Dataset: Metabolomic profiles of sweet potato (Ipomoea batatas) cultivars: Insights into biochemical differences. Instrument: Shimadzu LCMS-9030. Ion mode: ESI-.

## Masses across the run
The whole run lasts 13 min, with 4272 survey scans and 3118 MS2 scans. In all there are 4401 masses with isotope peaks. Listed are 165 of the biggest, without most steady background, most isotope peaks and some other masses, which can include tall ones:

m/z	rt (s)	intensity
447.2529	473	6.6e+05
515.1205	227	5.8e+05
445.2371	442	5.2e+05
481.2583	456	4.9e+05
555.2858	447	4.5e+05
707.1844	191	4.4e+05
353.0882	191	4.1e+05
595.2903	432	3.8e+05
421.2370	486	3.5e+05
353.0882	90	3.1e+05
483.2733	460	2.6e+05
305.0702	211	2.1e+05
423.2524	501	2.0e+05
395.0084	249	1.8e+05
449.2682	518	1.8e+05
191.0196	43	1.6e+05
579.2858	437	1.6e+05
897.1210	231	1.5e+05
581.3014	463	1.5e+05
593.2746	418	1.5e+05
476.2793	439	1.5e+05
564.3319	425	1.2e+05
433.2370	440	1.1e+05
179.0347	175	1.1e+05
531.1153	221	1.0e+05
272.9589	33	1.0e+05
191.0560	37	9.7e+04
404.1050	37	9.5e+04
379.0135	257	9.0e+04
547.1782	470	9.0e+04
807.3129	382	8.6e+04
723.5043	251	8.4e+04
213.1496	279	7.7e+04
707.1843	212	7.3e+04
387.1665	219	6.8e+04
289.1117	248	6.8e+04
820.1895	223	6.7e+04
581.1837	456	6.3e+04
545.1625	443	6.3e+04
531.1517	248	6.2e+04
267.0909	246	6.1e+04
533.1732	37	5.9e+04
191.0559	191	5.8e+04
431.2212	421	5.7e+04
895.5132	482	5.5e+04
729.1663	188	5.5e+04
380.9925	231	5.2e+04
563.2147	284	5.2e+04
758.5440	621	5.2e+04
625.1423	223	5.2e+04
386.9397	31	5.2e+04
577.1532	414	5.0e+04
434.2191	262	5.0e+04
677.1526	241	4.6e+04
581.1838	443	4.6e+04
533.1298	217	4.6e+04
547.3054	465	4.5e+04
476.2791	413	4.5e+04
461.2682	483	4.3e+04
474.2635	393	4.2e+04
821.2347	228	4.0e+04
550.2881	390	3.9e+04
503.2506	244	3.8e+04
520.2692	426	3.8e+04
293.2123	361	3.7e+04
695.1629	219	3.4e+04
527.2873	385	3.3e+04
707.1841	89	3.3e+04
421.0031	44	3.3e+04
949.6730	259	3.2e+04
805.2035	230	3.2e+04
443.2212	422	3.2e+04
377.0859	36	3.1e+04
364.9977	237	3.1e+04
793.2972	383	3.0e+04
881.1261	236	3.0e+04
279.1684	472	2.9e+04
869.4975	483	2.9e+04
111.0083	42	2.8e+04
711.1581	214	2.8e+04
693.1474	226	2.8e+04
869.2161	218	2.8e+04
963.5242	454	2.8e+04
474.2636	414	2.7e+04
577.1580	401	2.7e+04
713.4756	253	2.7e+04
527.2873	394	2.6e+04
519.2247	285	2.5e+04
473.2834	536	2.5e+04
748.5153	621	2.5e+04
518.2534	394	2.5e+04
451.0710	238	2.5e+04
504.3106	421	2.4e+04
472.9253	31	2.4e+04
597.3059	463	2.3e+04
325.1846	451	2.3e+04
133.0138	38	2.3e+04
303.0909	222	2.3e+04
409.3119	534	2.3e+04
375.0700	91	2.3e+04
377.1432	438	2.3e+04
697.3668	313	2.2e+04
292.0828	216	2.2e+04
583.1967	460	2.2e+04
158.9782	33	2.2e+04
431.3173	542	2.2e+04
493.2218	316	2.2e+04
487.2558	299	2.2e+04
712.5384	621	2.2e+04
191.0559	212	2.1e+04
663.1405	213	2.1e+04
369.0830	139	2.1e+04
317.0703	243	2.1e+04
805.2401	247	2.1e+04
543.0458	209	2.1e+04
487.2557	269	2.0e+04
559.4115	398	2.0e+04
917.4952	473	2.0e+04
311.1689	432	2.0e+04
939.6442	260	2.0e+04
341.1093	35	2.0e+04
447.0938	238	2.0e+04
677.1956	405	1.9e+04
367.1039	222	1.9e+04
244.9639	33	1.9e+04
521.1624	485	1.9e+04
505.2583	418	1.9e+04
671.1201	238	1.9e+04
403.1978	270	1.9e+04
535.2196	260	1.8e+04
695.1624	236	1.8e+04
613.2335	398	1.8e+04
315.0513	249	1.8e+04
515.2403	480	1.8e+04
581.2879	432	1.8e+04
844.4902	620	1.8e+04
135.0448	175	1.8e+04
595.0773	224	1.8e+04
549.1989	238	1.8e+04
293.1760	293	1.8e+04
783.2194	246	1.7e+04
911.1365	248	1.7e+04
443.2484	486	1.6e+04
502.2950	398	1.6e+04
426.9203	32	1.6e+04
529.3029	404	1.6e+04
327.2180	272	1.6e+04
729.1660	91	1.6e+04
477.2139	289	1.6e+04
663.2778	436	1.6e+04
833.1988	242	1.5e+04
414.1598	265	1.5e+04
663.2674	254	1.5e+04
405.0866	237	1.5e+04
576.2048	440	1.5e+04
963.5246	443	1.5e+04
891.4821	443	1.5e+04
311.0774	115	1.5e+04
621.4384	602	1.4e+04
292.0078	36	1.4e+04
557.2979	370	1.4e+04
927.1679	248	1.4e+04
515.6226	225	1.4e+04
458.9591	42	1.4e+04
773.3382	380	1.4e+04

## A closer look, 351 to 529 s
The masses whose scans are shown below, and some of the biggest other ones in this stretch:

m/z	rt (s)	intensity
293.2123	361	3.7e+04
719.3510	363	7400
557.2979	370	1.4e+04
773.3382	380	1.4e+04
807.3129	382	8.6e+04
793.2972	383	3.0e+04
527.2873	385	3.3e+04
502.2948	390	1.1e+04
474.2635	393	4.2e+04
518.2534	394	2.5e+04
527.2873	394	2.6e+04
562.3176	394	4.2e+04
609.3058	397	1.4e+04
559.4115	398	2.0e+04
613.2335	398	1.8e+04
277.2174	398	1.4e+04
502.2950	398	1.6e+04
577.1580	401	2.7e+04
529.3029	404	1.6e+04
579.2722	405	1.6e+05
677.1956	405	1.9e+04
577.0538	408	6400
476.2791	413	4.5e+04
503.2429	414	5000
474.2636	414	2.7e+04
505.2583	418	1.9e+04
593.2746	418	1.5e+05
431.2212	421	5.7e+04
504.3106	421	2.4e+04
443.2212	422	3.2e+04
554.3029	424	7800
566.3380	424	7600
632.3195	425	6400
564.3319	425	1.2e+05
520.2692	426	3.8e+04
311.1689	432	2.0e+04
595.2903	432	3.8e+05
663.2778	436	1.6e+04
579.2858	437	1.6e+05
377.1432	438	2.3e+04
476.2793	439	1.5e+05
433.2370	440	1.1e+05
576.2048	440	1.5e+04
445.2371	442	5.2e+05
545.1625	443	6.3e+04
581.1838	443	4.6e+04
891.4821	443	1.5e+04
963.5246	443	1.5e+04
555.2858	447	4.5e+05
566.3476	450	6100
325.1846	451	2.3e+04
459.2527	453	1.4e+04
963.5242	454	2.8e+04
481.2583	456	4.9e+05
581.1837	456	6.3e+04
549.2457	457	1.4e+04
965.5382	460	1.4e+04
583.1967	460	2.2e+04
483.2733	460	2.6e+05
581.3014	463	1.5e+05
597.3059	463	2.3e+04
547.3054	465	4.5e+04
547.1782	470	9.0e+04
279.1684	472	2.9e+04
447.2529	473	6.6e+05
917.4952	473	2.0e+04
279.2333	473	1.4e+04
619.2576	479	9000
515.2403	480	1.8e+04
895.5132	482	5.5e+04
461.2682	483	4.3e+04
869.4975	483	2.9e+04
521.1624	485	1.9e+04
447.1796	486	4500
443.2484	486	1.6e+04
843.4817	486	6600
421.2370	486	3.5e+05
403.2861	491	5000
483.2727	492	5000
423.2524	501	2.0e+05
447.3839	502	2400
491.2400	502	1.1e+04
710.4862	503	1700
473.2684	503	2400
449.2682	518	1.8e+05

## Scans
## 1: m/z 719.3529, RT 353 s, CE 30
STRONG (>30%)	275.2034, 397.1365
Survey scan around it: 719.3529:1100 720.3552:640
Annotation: Best ion formula, uncertain: C34H55O16-.

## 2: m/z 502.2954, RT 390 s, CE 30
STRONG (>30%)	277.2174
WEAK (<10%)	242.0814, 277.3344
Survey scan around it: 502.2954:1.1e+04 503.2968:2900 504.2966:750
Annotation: C25H45NO7P-; most likely C25H46NO7P as [M-H]-. No structure assigned. Confidence 0.97. Class: Glycerophospholipids.
Ranked candidates for C25H46NO7P [M-H]-: CCC=CCC=CCC=CCCCCCCCC(=O)OCC(O)COP(=O)(O)OCCN(C)C: 43% | something else: 57%
Annotated peaks: 277.2174 C18H29O2-

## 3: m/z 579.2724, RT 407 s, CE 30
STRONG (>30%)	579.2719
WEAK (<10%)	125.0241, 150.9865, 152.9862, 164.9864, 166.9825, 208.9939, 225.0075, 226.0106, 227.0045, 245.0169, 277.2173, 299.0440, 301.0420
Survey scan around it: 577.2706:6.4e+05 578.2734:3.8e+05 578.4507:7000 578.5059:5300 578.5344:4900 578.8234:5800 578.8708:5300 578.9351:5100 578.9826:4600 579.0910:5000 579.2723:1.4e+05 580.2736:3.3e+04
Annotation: Formula candidates: C24H43N4O10S-, score 0.73. If right, neutral C24H44N4O10S, [M-H]-. Under C24H43N4O10S-: fragment formulas: 301.0420 C9H9N4O8-, 277.2173 C18H29O2-, 226.0106 C7H4N3O6-, 225.0075 C6H9O7S-, 208.9939 C5H5O9-, 164.9864 C4H5O5S-, 152.9862 C3H5O5S-, 125.0241 C6H5O3-.

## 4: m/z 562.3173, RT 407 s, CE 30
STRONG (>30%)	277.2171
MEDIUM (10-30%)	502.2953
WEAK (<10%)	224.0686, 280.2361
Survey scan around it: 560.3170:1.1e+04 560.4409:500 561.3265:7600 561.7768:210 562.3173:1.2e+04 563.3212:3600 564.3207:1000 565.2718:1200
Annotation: Lipid: LPC 18:3 (C26H48NO7P, [M+HCOO]-).
Annotated peaks: 224.0686 C7H15NO5P- | 277.2171 C18H29O2- | 502.2953 C25H45NO7P- (loss of C2H4O2)

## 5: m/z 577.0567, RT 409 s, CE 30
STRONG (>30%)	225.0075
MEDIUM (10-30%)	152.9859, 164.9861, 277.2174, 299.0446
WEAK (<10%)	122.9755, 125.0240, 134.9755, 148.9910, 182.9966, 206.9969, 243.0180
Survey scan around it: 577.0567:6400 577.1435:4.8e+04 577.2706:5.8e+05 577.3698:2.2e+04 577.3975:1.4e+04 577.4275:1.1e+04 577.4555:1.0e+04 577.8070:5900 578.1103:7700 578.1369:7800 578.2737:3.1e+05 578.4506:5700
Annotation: Formula candidates: C16H22N2O19P-, score 0.16. The spectrum may be mixed.

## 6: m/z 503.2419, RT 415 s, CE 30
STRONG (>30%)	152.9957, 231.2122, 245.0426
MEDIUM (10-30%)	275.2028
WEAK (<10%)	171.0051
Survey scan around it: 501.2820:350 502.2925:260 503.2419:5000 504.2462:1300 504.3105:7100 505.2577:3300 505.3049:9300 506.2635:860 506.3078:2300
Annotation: [M-H]- of LPG 18:4, C24H41O9P (rule-based lipid annotation).
Annotated peaks: 152.9957 C3H6O5P- | 231.2122 C17H27- | 245.0426 C6H14O8P-

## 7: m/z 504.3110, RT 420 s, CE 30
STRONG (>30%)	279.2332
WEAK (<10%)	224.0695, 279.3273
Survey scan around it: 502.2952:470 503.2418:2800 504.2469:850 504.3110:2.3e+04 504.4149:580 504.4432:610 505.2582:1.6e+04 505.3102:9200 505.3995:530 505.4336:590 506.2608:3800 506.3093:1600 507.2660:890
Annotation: C25H47NO7P-; most likely C25H48NO7P as [M-H]-. No structure assigned. Confidence 0.99. Class: Glycerophospholipids.
Ranked candidates for C25H48NO7P [M-H]-: CCCCCC=CCC=CCCCCCCCC(=O)OCC(O)COP(=O)(O)OCCN(C)C (in silico): 13% | CCCCCC=CCC=CCCCCCCCC(=O)OC(CO)COP(=O)(O)OCCN(C)C: 13% | something else: 74%
Annotated peaks: 224.0695 C7H15NO5P- | 279.2332 C18H31O2-

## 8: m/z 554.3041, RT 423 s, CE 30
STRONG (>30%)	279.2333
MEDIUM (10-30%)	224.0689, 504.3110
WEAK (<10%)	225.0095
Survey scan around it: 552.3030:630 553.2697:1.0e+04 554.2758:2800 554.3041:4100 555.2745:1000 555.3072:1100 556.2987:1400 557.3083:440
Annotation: Tentatively the lipid LPC 18:2 (C26H50NO7P, [M+Cl]-). Confidence 0.69.
Annotated peaks: 225.0095 C7H11ClO4P- | 279.2333 C18H31O2-

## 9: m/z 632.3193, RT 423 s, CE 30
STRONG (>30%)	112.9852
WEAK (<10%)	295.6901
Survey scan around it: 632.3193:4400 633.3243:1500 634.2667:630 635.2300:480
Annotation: Comes out with scan 8, and the two masses fit one molecule, C26H50NO7P, as [M+Cl]- there and [M+CF3COO]- here. Going by this scan only: Composition C28H52NNaO11P-; not identified further. This ion alone may not settle the call. Confidence 0.98.
Annotated peaks: 112.9852 C2H2NaO4-

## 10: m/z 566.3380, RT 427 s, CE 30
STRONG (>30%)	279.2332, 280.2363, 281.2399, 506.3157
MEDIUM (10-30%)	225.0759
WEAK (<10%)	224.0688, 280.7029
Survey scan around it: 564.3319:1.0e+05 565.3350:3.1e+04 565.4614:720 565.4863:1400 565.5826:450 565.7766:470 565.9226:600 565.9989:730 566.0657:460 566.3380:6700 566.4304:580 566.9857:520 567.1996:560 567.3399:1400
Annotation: Likely the lipid LPC 18:2 (C26H50NO7P, [M+HCOO]-). What was isolated is the M+2 isotope of that ion. Confidence 0.85.

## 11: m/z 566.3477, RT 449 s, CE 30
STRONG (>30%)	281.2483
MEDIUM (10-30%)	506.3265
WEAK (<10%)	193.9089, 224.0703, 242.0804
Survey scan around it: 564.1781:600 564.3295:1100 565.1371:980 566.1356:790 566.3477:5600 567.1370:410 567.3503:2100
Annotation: Fragments are those of a lysophosphatidylcholine. Mass fits LPC 18:1, C26H52NO7P, as [M+HCOO]-. Double-bond position and branching are not determined.
Annotated peaks: 242.0804 C7H17NO6P- | 281.2483 C18H33O2- | 506.3265 C25H49NO7P- (loss of C2H4O2)

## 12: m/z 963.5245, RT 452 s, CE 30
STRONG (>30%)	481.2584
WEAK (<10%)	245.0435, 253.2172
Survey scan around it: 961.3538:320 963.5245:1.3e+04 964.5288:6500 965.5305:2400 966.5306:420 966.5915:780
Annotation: Composition C44H85O18P2-; not identified further. Confidence 0.98. Class: Glycerophospholipids. This ion alone may not settle the call.
Annotated peaks: 245.0435 C6H14O8P- | 253.2172 C16H29O2-

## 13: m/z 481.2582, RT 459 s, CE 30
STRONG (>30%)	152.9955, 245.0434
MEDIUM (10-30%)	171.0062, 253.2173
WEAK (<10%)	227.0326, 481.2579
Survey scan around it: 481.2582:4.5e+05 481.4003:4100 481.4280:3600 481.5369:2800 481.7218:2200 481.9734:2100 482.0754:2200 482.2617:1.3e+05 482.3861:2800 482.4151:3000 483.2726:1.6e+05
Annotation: Level 3: LPG 16:1 | C22H43O9P | [M-H]-.
Annotated peaks: 152.9955 C3H6O5P- | 171.0062 C3H8O6P- | 227.0326 C6H12O7P- | 245.0434 C6H14O8P- | 253.2173 C16H29O2- | 481.2579 C22H42O9P- precursor

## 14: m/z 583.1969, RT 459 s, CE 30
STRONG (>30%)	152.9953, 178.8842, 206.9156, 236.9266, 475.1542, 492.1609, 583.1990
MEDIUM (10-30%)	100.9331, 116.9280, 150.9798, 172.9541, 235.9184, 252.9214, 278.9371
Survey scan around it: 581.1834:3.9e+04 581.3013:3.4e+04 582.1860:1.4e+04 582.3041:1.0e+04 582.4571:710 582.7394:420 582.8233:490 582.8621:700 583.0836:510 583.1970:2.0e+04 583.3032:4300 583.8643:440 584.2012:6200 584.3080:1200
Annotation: Unknown.

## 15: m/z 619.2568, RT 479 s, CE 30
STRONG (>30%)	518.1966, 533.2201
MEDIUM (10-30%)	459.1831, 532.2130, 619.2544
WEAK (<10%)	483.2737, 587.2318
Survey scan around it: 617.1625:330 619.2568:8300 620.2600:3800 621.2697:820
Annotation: Formula candidates: C36H35N4O6-, score 0.12.

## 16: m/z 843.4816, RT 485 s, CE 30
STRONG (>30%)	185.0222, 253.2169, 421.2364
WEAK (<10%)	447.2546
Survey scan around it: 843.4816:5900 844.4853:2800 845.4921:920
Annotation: Composition C40H77O14P2-; not identified further. Confidence 0.91. Class: Glycerophospholipids. This ion alone may not settle the call.
Annotated peaks: 185.0222 C4H10O6P- | 253.2169 C16H29O2-

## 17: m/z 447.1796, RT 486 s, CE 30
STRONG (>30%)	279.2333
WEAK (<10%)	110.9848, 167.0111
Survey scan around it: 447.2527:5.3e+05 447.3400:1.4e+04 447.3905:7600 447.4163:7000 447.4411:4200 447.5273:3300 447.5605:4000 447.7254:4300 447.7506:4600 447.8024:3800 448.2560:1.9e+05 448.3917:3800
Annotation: Formula candidates: C20H32O9P-, score 0.77. If right, neutral C20H33O9P, [M-H]-. Under C20H32O9P-: peaks explained: 279.2333 C18H31O2-, 167.0111 C4H8O5P-. The spectrum may be mixed.

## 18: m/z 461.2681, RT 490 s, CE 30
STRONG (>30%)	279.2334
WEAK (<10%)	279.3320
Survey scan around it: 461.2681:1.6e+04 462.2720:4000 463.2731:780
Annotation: C23H42O7P-; most likely C23H43O7P as [M-H]-. No structure assigned. Confidence 0.98. Class: Glycerophospholipids.
Ranked candidates for C23H43O7P [M-H]-: CCCCCC=CCC=CCCCCCCCC(=O)OCC(O)COP(=O)(O)OCC: 50% | CCCCCC=CCC=CCCCCCCCC(=O)OC(CO)COP(=O)(O)OCC (in silico): 4% | something else: 46%
Annotated peaks: 279.2334 C18H31O2-

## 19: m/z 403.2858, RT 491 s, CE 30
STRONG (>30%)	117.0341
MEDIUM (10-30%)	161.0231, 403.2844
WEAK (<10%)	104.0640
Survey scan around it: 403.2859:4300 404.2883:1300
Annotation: C25H39O4-; most likely C25H40O4 as [M-H]-. No structure assigned. Confidence 0.98.
Ranked candidates for C25H40O4 [M-H]-: bis(2-ethylhexyl) 2-phenylpropanedioate, CCCCC(CC)COC(=O)C(C(=O)OCC(CC)CCCC)c1ccccc1: 16% | hexadecyl 3-(3,4-dihydroxyphenyl)prop-2-enoate, CCCCCCCCCCCCCCCCOC(=O)C=Cc1ccc(O)c(O)c1: 11% | bis(2-ethylhexyl) cyclohepta-1,3,6-triene-1,2-dicarboxylate, CCCCC(CC)COC(=O)C1=C(C(=O)OCC(CC)CCCC)C=CCC=C1: 4% | something else: 69%
Annotated peaks: 117.0341 C8H5O- | 403.2844 C25H39O4- precursor

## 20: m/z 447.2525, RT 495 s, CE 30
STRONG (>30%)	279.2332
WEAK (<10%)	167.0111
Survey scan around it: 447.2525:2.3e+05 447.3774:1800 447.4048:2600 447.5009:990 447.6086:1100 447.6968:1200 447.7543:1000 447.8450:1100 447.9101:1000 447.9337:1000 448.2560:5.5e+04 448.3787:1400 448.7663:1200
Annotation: Tentatively CCCCCC=CCC=CCCCCCCCC(=O)OCC(O)COP(=O)(O)OC or a related isomer (C22H41O7P, [M-H]-). Confidence 0.56. Class: Glycerophospholipids.
Annotated peaks: 167.0111 C4H8O5P- | 279.2332 C18H31O2-

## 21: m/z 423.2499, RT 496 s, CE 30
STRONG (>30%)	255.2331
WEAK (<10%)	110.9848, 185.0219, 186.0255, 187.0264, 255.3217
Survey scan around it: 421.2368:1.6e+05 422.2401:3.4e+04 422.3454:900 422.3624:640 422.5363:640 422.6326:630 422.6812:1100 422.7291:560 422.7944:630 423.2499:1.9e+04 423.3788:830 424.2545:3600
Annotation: Tentatively CCCCCCCCCCCCCCCC(=O)OCC(O)COP(=O)(O)OC or a related isomer (C20H41O7P, [M-H]-). Confidence 0.54. Class: Glycerophospholipids.
Annotated peaks: 110.9848 CH4O4P- | 185.0219 C4H10O6P- | 255.2331 C16H31O2-

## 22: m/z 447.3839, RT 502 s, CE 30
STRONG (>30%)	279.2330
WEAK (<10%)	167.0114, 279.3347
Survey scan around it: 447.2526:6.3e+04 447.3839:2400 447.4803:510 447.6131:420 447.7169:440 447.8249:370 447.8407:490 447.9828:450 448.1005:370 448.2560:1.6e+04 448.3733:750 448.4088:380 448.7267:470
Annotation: Formula candidates: C29H51O3-, score 0.26. The spectrum may be mixed.

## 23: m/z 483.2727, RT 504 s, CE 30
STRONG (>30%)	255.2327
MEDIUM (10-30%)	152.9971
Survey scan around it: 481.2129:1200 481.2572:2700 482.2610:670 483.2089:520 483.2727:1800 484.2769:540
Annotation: Tentatively the lipid LPG 16:0 (C22H45O9P, [M-H]-). Confidence 0.65.
Annotated peaks: 255.2327 C16H31O2-

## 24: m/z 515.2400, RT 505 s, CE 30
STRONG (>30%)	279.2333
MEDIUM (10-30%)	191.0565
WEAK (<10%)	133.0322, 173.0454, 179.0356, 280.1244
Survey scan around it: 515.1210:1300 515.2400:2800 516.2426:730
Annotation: Best ion formula, uncertain: C23H41NaO9P-. This ion alone may not settle the call. Confidence 0.72.
Annotated peaks: 173.0454 C7H9O5- | 179.0356 C9H7O4- | 191.0565 C7H11O6- | 279.2333 C18H31O2-

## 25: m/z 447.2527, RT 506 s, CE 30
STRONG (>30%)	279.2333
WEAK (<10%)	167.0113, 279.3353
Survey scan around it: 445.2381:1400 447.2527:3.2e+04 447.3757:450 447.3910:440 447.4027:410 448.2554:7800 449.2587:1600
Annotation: Tentatively CCCCCC=CCC=CCCCCCCCC(=O)OCC(O)COP(=O)(O)OC or a related isomer (C22H41O7P, [M-H]-). Confidence 0.56. Class: Glycerophospholipids.
Annotated peaks: 167.0113 C4H8O5P- | 279.2333 C18H31O2-

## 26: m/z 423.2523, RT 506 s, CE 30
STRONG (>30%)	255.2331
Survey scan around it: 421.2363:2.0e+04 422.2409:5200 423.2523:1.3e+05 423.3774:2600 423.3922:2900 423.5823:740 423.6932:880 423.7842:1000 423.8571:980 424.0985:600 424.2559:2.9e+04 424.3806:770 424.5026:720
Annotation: C20H40O7P-; most likely C20H41O7P as [M-H]-. No structure assigned. Confidence 0.97. Class: Glycerophospholipids.
Ranked candidates for C20H41O7P [M-H]-: CCCCCCCCCCCCCCCC(=O)OCC(O)COP(=O)(O)OC: 46% | CCCCCCCCCCCCCCCC(=O)OC(CO)COP(=O)(O)OC (in silico): 4% | something else: 50%
Annotated peaks: 255.2331 C16H31O2-

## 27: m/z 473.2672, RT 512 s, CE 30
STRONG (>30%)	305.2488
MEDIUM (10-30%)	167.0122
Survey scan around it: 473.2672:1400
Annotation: C22H43NaO7P-; most likely C22H45O7P as [M+Na-2H]-. No structure assigned. This ion alone may not settle the call. Confidence 0.71.
Annotated peaks: 305.2488 C20H33O2-

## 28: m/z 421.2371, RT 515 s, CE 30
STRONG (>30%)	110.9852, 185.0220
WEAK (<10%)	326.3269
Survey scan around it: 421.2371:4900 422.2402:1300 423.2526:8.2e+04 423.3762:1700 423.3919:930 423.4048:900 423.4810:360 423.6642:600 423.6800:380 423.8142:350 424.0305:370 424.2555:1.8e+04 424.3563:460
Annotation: C20H38O7P-; most likely C20H39O7P as [M-H]-. No structure assigned. Confidence 0.83.
Ranked candidates for C20H39O7P [M-H]-: CCCCCCC=CCCCCCCCC(=O)OCC(O)COP(=O)(O)OC (in silico): 14% | something else: 86%
Annotated peaks: 110.9852 CH4O4P- | 185.0220 C4H10O6P-

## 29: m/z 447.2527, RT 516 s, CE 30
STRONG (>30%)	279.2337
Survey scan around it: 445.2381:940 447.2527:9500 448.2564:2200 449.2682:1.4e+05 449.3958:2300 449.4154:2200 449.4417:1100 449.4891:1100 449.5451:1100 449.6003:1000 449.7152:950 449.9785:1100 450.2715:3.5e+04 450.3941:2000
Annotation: C22H40O7P-; most likely C22H41O7P as [M-H]-. No structure assigned. Confidence 0.81. Class: Glycerophospholipids.
Ranked candidates for C22H41O7P [M-H]-: CCCCCC=CCC=CCCCCCCCC(=O)OCC(O)COP(=O)(O)OC: 49% | something else: 51%
Annotated peaks: 279.2337 C18H31O2-

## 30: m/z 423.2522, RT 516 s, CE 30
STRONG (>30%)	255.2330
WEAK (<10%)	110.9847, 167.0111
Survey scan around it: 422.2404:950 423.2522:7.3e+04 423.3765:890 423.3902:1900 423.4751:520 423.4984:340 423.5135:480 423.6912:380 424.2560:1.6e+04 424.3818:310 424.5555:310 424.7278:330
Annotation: Tentatively CCCCCCCCCCCCCCCC(=O)OCC(O)COP(=O)(O)OC or a related isomer (C20H41O7P, [M-H]-). Confidence 0.56.
Annotated peaks: 167.0111 C4H8O5P- | 255.2330 C16H31O2-

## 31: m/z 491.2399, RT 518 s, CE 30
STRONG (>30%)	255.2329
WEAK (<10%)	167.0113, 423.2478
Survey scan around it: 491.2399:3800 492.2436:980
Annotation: This mass peaks at the same time as that of scan 21, and the two masses fit one molecule, C20H41O7P, as [M-H]- there and [M-H+HCOONa]- here. So this ion is probably C21H41NaO9P-.
Annotated peaks: 255.2329 C16H31O2-

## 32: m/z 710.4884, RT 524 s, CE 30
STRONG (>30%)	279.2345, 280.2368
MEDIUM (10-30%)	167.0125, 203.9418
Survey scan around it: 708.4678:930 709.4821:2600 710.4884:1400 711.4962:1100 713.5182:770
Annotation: Composition C40H70O8P-; not identified further. What was isolated is the M+1 isotope of that ion.

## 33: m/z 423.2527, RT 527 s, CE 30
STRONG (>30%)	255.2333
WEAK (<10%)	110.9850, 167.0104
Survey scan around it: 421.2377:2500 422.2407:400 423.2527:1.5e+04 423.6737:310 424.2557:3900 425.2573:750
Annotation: Tentatively CCCCCCCCCCCCCCCC(=O)OCC(O)COP(=O)(O)OC or a related isomer (C20H41O7P, [M-H]-). Confidence 0.55. Class: Glycerophospholipids.
Annotated peaks: 167.0104 C4H8O5P- | 255.2333 C16H31O2-

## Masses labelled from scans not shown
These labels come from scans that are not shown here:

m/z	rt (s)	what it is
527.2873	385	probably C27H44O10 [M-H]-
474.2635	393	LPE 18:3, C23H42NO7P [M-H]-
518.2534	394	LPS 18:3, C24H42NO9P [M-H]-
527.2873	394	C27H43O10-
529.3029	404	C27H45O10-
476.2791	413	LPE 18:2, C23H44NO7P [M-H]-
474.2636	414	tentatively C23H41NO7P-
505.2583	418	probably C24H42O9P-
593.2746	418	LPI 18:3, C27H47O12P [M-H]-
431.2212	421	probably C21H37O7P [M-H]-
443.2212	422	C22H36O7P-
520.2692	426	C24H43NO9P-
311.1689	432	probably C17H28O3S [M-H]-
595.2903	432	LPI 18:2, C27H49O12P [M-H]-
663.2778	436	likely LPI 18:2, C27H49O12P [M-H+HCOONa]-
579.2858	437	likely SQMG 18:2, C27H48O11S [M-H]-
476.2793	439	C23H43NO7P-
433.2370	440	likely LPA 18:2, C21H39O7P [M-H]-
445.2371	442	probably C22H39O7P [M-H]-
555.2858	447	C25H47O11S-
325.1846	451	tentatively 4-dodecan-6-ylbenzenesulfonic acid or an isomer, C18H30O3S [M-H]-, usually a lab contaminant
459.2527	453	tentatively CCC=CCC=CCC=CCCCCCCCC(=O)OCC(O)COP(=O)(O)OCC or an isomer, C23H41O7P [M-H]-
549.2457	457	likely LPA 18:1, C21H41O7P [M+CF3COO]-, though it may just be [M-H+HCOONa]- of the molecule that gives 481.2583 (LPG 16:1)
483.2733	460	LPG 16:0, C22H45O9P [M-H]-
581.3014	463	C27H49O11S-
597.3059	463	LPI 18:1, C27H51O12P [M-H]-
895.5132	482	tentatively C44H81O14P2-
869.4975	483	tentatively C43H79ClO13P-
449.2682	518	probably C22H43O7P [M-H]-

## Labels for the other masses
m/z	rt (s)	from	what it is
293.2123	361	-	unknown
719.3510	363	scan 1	tentatively C34H55O16-
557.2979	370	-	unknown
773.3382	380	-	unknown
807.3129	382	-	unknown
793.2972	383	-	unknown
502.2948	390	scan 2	probably C25H46NO7P [M-H]-
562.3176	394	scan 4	LPC 18:3, C26H48NO7P [M+HCOO]-
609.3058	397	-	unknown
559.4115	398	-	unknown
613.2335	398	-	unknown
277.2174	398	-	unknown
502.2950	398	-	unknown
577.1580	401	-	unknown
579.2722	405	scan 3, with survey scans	probably an isotope peak of 577.2706
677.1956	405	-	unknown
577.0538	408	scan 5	unknown
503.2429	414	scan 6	LPG 18:4, C24H41O9P [M-H]-
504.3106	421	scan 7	probably C25H48NO7P [M-H]-
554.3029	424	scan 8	tentatively LPC 18:2, C26H50NO7P [M+Cl]-
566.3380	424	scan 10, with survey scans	probably an isotope peak of 564.3319
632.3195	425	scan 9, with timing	probably C28H52NNaO11P-, though it may just be [M+CF3COO]- of the molecule that gives 554.3029 (tentatively LPC 18:2)
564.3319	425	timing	probably [M+HCOO]- of the molecule that gives 554.3029 (tentatively LPC 18:2)
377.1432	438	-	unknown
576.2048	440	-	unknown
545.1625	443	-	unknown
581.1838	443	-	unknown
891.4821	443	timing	probably [2M-H]- of the molecule that gives 445.2371 (C22H39O7P)
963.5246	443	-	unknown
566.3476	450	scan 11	LPC 18:1, C26H52NO7P [M+HCOO]-
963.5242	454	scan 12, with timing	probably [2M-H]- of the molecule that gives 481.2583 (LPG 16:1)
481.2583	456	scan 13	LPG 16:1, C22H43O9P [M-H]-
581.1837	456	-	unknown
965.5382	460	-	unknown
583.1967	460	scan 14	unknown
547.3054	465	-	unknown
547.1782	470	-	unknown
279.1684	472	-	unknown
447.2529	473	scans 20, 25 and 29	tentatively CCCCCC=CCC=CCCCCCCCC(=O)OCC(O)COP(=O)(O)OC or an isomer, C22H41O7P [M-H]-
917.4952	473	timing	probably [2M+Na-2H]- of the molecule that gives 447.2529 (tentatively CCCCCC=CCC=CCCCCCCCC(=O)OCC(O)COP(=O)(O)OC or an isomer)
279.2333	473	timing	probably an in-source fragment of the molecule that gives 447.2529 (tentatively CCCCCC=CCC=CCCCCCCCC(=O)OCC(O)COP(=O)(O)OC or an isomer)
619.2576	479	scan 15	unknown
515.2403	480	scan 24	tentatively C23H41NaO9P-
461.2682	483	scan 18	probably C23H43O7P [M-H]-
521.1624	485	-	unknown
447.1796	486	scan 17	unknown
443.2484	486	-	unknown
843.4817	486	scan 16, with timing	probably [2M-H]- of the molecule that gives 421.2370 (C20H39O7P)
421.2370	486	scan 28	probably C20H39O7P [M-H]-
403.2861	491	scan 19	probably C25H40O4 [M-H]-
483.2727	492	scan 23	tentatively LPG 16:0, C22H45O9P [M-H]-
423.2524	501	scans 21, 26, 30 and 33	tentatively CCCCCCCCCCCCCCCC(=O)OCC(O)COP(=O)(O)OC or an isomer, C20H41O7P [M-H]-
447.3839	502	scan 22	unknown
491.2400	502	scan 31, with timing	probably [M-H+HCOONa]- of the molecule that gives 423.2524 (tentatively CCCCCCCCCCCCCCCC(=O)OCC(O)COP(=O)(O)OC or an isomer)
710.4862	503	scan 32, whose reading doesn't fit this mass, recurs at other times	unknown (perhaps background, or a peak's tail)
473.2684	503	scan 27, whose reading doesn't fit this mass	unknown

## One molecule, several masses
- At 424 s, 2 masses probably come from one molecule, tentatively LPC 18:2 (C26H50NO7P): 554.3029 [M+Cl]- and 564.3319 [M+HCOO]-.
- At 442 s, 2 masses probably come from one molecule, C22H39O7P: 445.2371 [M-H]- and 891.4821 [2M-H]-.
- At 456 s, 2 masses probably come from one molecule, LPG 16:1 (C22H43O9P): 481.2583 [M-H]- and 963.5242 [2M-H]-.
- At 473 s, 3 masses probably come from one molecule, tentatively CCCCCC=CCC=CCCCCCCCC(=O)OCC(O)COP(=O)(O)OC or an isomer (C22H41O7P): 447.2529 [M-H]-, 917.4952 [2M+Na-2H]- and 279.2333 fragment.
- At 486 s, 2 masses probably come from one molecule, C20H39O7P: 421.2370 [M-H]- and 843.4817 [2M-H]-.
- At 501 s, 2 masses probably come from one molecule, tentatively CCCCCCCCCCCCCCCC(=O)OCC(O)COP(=O)(O)OC or an isomer (C20H41O7P): 423.2524 [M-H]- and 491.2400 [M-H+HCOONa]-.